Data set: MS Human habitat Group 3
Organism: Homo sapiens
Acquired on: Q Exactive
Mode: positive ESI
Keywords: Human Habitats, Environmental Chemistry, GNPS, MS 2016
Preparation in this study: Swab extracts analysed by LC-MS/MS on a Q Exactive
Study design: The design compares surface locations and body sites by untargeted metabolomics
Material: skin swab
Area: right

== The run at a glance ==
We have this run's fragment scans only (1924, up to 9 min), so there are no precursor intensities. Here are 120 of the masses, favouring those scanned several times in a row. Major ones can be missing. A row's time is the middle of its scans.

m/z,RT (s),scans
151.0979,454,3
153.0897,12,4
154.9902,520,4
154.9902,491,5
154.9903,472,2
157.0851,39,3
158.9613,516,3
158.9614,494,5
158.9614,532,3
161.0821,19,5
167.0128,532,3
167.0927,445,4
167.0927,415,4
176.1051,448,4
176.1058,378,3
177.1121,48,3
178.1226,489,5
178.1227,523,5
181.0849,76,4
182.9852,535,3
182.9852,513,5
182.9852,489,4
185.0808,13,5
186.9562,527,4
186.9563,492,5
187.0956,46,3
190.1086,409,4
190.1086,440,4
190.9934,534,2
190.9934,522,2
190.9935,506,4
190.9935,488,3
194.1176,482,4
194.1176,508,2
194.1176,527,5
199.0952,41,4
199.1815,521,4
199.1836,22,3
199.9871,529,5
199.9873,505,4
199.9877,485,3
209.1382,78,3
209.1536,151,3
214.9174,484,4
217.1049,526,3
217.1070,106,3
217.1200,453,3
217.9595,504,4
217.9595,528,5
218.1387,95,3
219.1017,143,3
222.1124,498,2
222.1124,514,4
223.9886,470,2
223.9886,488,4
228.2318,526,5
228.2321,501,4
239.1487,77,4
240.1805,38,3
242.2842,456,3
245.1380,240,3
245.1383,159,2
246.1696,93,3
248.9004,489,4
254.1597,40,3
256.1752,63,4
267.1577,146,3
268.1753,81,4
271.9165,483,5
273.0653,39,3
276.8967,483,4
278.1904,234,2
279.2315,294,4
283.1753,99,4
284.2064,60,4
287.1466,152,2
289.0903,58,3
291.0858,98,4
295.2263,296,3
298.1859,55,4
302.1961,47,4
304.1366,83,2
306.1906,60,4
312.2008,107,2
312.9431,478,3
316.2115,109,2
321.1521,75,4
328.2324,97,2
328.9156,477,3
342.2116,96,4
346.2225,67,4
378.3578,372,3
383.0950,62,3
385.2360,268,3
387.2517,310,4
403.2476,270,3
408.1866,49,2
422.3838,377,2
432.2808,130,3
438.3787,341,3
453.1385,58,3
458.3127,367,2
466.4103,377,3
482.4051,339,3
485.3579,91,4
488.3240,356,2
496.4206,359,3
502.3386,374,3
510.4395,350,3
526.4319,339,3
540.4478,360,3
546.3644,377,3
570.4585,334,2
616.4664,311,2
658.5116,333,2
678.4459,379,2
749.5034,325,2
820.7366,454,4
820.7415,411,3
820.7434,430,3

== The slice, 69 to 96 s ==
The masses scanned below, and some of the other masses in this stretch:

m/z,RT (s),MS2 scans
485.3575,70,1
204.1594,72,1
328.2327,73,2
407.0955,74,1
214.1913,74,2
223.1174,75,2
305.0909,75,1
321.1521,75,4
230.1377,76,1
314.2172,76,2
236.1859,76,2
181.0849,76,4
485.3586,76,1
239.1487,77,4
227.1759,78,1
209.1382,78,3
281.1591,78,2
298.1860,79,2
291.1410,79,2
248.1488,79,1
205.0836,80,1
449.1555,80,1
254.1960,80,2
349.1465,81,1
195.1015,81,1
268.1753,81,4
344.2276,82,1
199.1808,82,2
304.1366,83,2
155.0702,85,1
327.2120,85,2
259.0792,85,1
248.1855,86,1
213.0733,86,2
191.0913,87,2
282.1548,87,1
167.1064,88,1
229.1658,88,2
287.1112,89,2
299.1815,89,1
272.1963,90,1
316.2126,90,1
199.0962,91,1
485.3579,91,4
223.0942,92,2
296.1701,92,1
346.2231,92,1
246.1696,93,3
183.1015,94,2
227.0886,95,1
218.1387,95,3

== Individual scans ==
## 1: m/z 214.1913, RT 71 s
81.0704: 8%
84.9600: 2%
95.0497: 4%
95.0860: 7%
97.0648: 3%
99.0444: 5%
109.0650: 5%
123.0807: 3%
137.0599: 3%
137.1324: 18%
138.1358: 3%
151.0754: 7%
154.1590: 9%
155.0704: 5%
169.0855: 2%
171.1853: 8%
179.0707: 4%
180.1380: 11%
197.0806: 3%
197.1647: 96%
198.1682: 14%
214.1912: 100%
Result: Fragment formulas: 197.1647 C11H21N2O+, 137.1324 C10H17+. Ion C11H24N3O+, likely [M+H]+ of C11H23N3O; structure open. Estimated probability 0.93.
Structure candidates for C11H23N3O [M+H]+, most likely first:
  (5-amino-1,3,3-trimethylcyclohexyl)methylurea, CC1(C)CC(N)CC(C)(CNC(N)=O)C1 (23%)
  [3-(aminomethyl)-3,5,5-trimethylcyclohexyl]urea, CC1(C)CC(NC(N)=O)CC(C)(CN)C1 (4%)
  not listed (73%)

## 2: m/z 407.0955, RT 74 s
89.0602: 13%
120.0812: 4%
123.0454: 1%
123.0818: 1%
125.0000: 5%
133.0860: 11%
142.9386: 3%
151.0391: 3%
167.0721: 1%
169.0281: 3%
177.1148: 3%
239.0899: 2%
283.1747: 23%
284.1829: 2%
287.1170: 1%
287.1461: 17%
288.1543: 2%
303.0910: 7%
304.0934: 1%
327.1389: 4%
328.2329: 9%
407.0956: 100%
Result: Neutral losses: SO3 to 327.1389. By mass alone: 120.0812 C8H10N+, 89.0602 C4H9O2+. Commonly read as 120.0812 (phenylalanine immonium), 89.0602 (polyethylene glycol unit), though other structures fit.

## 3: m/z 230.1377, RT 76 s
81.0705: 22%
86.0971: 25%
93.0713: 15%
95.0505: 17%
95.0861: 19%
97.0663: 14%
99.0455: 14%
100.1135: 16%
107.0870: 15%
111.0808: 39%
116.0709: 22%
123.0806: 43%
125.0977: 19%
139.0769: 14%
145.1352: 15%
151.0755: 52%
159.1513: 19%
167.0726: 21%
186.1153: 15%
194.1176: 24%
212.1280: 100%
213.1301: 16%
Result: Composition C11H20NO4+; not identified further.

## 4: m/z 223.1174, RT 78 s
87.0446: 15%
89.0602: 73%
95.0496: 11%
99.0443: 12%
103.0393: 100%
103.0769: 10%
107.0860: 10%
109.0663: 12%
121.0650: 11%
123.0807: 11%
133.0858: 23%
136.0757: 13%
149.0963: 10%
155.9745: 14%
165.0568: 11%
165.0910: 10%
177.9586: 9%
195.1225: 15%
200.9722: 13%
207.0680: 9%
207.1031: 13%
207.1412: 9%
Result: Fragments: 195.1225 C8H19O5+, 103.0393 C4H7O3+, 89.0602 C4H9O2+, 87.0446 C4H7O2+. Ion C9H19O6+, likely [M+H]+ of C9H18O6; structure open. Estimated probability 0.97. Likely class: Carboxylic acids and derivatives.

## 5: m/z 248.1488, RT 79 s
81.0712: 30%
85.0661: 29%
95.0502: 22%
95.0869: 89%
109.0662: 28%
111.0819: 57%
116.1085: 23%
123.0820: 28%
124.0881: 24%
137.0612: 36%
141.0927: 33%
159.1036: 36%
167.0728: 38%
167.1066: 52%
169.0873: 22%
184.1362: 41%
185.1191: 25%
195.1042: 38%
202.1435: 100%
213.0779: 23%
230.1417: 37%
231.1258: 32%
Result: Neutral losses: CH2O2 to 202.1435.

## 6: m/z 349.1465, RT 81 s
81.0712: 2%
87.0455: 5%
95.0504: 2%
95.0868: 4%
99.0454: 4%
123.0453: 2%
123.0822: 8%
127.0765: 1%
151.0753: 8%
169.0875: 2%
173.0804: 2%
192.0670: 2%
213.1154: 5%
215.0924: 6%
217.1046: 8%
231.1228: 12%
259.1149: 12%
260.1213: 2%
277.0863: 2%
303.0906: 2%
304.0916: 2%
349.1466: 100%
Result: Neutral losses: C5H8O4 to 217.1046.

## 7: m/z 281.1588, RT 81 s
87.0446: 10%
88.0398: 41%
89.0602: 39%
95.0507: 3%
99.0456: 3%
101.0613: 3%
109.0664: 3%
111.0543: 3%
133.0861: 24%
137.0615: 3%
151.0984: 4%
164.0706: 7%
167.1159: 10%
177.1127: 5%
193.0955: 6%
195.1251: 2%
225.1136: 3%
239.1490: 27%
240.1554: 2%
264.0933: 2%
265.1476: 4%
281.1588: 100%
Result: Neutral losses: C2H2O to 239.1490. By mass alone: 89.0602 C4H9O2+, 88.0398 C3H6NO2+, 87.0446 C4H7O2+. Commonly read as 89.0602 (polyethylene glycol unit), though other structures fit.

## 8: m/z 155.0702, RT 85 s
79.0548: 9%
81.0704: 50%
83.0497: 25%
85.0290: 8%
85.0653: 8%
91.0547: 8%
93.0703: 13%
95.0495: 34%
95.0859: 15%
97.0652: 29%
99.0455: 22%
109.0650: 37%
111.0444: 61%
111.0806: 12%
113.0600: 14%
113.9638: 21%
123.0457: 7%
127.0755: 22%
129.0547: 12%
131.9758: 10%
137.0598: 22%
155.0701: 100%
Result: Assigned product ions: 111.0444 C6H7O2+, 109.0650 C7H9O+, 81.0704 C6H9+. Composition C8H11O3+; not identified further. Possibly formed in the source. Estimated probability 1.00.

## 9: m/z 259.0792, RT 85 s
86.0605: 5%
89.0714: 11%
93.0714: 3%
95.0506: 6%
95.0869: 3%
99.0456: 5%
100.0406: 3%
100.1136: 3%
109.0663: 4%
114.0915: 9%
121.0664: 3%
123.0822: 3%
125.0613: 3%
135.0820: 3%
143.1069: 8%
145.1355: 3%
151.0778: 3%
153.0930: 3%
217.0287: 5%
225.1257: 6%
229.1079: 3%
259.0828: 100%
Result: By mass alone: 89.0714 C3H9N2O+, 86.0605 C4H8NO+.

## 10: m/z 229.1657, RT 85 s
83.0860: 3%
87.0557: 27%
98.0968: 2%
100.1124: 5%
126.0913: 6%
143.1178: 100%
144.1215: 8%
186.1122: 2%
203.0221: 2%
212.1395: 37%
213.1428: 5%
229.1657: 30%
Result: Peaks explained: 212.1395 C10H18N3O2+, 143.1178 C7H15N2O+, 87.0557 C3H7N2O+. Composition C10H21N4O2+; not identified further. Estimated probability 0.98.

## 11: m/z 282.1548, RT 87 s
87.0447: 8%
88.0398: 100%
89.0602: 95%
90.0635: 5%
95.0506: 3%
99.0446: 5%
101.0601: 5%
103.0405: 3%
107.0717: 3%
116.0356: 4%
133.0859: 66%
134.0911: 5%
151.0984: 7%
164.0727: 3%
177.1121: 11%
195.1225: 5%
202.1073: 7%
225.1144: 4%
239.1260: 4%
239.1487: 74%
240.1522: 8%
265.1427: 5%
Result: Assigned product ions: 239.1487 C10H23O6+, 202.1073 C9H16NO4+, 195.1225 C8H19O5+, 89.0602 C4H9O2+, 88.0398 C3H6NO2+, 87.0447 C4H7O2+. Tentatively NC(=O)OCCOCCOCCOCCOCCO (C11H23NO7, [M+H]+). Estimated probability 0.67. Likely class: Carboxylic acids and derivatives.
Structure candidates for C11H23NO7 [M+H]+, most likely first:
  NC(=O)OCCOCCOCCOCCOCCO (67%)
  not listed (33%)

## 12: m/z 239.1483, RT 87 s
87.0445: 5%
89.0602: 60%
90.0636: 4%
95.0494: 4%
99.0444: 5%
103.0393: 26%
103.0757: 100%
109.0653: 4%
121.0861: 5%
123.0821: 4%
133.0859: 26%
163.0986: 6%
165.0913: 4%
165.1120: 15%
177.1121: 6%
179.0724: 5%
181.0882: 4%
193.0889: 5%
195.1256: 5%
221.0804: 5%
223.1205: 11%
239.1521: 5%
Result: Fragments: 103.0757 C5H11O2+, 89.0602 C4H9O2+. Ion C10H23O6+, likely [M+H]+ of C10H22O6; structure open. Estimated probability 0.98.

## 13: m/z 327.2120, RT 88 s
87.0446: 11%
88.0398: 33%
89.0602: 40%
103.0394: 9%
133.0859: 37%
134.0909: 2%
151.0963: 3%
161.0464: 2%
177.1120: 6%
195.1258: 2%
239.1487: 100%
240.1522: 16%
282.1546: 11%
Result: Assigned product ions: 239.1487 C10H23O6+, 89.0602 C4H9O2+, 88.0398 C3H6NO2+. Ion C13H31N2O7+, likely [M+NH4]+ of C13H27NO7; structure open. Estimated probability 0.81.

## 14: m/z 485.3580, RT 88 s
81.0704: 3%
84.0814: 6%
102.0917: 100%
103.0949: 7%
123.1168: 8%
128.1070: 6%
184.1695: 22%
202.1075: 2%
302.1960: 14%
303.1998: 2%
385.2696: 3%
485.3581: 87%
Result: Fragments: 302.1960 C15H28NO5+, 184.1695 C11H22NO+, 123.1168 C9H15+, 102.0917 C5H12NO+. [M+H]+ of C26H48N2O6, probably CC1(C)CC(OC(=O)CCC(=O)OC2CC(C)(C)N(CCO)C(C)(C)C2)CC(C)(C)N1CCO. Estimated probability 0.72. Likely class: Piperidines.
Structure candidates for C26H48N2O6 [M+H]+, most likely first:
  CC1(C)CC(OC(=O)CCC(=O)OC2CC(C)(C)N(CCO)C(C)(C)C2)CC(C)(C)N1CCO (72%)
  CCON1C(C)(C)CC(OC(=O)CCC(=O)OC2CC(C)(C)N(OCC)C(C)(C)C2)CC1(C)C (4%)
  not listed (24%)

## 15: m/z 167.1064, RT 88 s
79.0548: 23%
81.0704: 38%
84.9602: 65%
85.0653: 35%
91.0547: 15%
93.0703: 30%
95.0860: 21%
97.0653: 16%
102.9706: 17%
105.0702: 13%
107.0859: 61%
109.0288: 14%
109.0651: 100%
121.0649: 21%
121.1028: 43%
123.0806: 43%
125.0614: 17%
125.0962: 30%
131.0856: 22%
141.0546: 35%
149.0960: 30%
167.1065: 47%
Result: Composition C10H15O2+; not identified further. Estimated probability 1.00.

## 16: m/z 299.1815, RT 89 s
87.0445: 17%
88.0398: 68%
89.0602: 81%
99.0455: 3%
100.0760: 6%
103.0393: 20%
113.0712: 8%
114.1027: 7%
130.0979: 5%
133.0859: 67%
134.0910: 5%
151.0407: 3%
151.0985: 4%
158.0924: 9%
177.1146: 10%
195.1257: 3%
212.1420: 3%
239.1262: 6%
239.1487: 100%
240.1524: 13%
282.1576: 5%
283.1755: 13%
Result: Comes out with scan 11, and together they fit one molecule, C11H23NO7, as [M+H]+ there and [M+NH4]+ here. Assigned product ions: 239.1487 C10H23O6+, 103.0393 C4H7O3+, 89.0602 C4H9O2+, 88.0398 C3H6NO2+. [M+NH4]+ of C11H23NO7, probably NC(=O)OCCOCCOCCOCCOCCO. Estimated probability 0.72.
Structure candidates for C11H23NO7 [M+NH4]+, most likely first:
  NC(=O)OCCOCCOCCOCCOCCO (72%)
  not listed (28%)

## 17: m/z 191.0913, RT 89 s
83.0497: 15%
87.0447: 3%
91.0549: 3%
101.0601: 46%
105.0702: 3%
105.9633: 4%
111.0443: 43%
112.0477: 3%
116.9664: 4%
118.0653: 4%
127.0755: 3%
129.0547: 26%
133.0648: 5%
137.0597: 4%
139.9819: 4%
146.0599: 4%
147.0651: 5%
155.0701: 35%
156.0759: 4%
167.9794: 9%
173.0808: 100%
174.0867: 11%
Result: Assigned product ions: 173.0808 C8H13O4+, 101.0601 C5H9O2+. Composition C8H15O5+; not identified further. Estimated probability 1.00.

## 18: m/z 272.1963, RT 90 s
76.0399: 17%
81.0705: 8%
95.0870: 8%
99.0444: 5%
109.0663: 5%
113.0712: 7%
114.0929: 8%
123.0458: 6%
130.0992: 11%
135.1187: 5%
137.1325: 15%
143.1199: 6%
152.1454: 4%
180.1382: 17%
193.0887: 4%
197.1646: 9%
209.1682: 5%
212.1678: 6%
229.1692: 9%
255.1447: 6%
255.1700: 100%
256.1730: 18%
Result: Candidate ion formulas, none certain: C13H26N3O3+ 0.96. Top candidate: [M+H]+ of C13H25N3O3. Assuming C13H26N3O3+: fragments: 255.1700 C13H23N2O3+, 180.1382 C11H18NO+, 137.1325 C10H17+, 76.0399 C2H6NO2+. Neutral losses: NH3 to 255.1700.

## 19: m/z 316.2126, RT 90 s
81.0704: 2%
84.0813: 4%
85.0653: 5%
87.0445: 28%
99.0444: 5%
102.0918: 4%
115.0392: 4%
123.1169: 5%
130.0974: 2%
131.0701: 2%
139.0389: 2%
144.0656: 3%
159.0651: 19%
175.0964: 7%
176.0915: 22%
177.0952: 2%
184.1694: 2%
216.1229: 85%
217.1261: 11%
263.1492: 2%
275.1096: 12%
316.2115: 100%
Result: Assigned product ions: 216.1229 C10H18NO4+, 176.0915 C7H14NO4+, 87.0445 C4H7O2+. Tentatively COC(=O)CCC(=O)OCCN1C(C)(C)CC(O)CC1(C)C (C16H29NO5, [M+H]+). Estimated probability 0.62.
Structure candidates for C16H29NO5 [M+H]+, most likely first:
  COC(=O)CCC(=O)OCCN1C(C)(C)CC(O)CC1(C)C (62%)
  C=C(CC(=O)OC)OOCCN1C(C)(C)CC(O)CC1(C)C (6%)
  COC(=O)CCC(=O)OCCN1C(C)(C)CCC(O)C1(C)C (3%)
  not listed (29%)

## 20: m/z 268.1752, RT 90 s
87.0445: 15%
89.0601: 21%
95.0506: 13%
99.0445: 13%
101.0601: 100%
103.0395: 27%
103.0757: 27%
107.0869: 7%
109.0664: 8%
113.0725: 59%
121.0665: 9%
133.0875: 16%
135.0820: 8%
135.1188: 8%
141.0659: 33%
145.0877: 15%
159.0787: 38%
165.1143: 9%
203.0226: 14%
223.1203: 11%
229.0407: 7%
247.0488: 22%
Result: Fragments: 103.0757 C5H11O2+, 103.0395 C4H7O3+, 101.0601 C5H9O2+, 99.0445 C5H7O2+, 89.0601 C4H9O2+, 87.0445 C4H7O2+. Ion C11H26NO6+, likely [M+NH4]+ of C11H22O6; structure open.

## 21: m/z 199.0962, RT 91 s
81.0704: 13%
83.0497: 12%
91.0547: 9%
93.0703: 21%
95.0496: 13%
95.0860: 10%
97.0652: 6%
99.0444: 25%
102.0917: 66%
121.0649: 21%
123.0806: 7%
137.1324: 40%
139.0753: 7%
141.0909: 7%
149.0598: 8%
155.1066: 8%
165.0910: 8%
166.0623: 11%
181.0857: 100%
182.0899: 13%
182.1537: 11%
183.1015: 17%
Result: Assigned ions: 181.0857 C10H13O3+, 99.0444 C5H7O2+. Composition C10H15O4+; not identified further. Estimated probability 0.96.

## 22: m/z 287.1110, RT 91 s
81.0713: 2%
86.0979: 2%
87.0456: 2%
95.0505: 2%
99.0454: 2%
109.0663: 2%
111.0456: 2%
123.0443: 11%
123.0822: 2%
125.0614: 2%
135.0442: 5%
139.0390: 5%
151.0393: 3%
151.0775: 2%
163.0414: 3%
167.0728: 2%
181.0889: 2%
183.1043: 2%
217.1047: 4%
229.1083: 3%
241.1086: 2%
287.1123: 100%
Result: By mass alone: 123.0443 C7H7O2+.

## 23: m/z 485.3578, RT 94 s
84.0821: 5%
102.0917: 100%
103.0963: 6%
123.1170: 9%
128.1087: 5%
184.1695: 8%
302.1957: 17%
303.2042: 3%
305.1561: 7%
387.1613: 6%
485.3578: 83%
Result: Fragment formulas: 302.1957 C15H28NO5+, 184.1695 C11H22NO+, 123.1170 C9H15+, 102.0917 C5H12NO+. [M+H]+ of C26H48N2O6, probably CC1(C)CC(OC(=O)CCC(=O)OC2CC(C)(C)N(CCO)C(C)(C)C2)CC(C)(C)N1CCO. Estimated probability 0.72. Likely class: Piperidines.
Structure candidates for C26H48N2O6 [M+H]+, most likely first:
  CC1(C)CC(OC(=O)CCC(=O)OC2CC(C)(C)N(CCO)C(C)(C)C2)CC(C)(C)N1CCO (72%)
  CCON1C(C)(C)CC(OC(=O)CCC(=O)OC2CC(C)(C)N(OCC)C(C)(C)C2)CC1(C)C (4%)
  not listed (24%)

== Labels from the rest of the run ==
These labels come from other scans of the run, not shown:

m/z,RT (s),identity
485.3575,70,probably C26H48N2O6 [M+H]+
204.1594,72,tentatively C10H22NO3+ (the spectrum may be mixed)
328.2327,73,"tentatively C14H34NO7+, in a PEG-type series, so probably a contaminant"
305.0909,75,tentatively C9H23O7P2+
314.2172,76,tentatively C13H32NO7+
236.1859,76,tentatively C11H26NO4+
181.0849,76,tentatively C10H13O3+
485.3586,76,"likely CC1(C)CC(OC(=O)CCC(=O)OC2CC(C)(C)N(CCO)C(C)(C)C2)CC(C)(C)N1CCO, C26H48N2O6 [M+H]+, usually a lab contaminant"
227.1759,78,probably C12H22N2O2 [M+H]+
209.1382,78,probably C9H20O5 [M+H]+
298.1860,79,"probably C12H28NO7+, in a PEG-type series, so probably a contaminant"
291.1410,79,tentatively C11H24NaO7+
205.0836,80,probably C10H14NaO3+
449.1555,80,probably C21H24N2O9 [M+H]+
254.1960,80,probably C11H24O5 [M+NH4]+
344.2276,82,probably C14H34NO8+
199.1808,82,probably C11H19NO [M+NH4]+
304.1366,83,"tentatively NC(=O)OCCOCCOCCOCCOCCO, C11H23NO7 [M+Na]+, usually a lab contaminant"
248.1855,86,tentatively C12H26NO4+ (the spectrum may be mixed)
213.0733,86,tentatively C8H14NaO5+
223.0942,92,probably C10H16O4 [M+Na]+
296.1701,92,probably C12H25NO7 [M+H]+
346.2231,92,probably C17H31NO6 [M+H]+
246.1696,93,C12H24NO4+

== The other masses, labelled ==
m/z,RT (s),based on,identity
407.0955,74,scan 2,no label
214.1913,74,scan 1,probably C11H23N3O [M+H]+
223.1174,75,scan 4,probably C9H18O6 [M+H]+
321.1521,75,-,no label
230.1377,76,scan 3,probably C11H20NO4+
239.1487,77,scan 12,probably C10H22O6 [M+H]+
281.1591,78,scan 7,no label
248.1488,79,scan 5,no label
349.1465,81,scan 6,no label
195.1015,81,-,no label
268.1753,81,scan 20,probably C11H22O6 [M+NH4]+
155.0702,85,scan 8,C8H11O3+
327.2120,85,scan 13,probably C13H27NO7 [M+NH4]+
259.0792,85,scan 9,no label
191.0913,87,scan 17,C8H15O5+
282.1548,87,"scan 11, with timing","probably [M+H]+ of the molecule that gives 299.1815 (likely NC(=O)OCCOCCOCCOCCOCCO), usually a lab contaminant"
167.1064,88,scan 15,C10H15O2+
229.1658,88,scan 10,C10H21N4O2+
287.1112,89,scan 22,no label
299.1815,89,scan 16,"likely NC(=O)OCCOCCOCCOCCOCCO, C11H23NO7 [M+NH4]+, usually a lab contaminant"
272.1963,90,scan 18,no label
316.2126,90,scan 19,"tentatively COC(=O)CCC(=O)OCCN1C(C)(C)CC(O)CC1(C)C, C16H29NO5 [M+H]+, usually a lab contaminant"
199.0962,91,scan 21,C10H15O4+
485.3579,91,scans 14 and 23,"likely CC1(C)CC(OC(=O)CCC(=O)OC2CC(C)(C)N(CCO)C(C)(C)C2)CC(C)(C)N1CCO, C26H48N2O6 [M+H]+, usually a lab contaminant"
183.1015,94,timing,probably [M+H-H2O]+ of the molecule that gives 223.0942 (C10H16O4)
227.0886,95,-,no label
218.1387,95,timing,probably [M+NH4]+ of the molecule that gives 223.0942 (C10H16O4)

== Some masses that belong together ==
- At 89 s, 2 masses probably come from one molecule, likely NC(=O)OCCOCCOCCOCCOCCO (C11H23NO7), usually a lab contaminant: 299.1815 [M+NH4]+ and 282.1548 [M+H]+.
- At 92 s, 3 masses probably come from one molecule, C10H16O4: 223.0942 [M+Na]+, 218.1387 [M+NH4]+ and 183.1015 [M+H-H2O]+.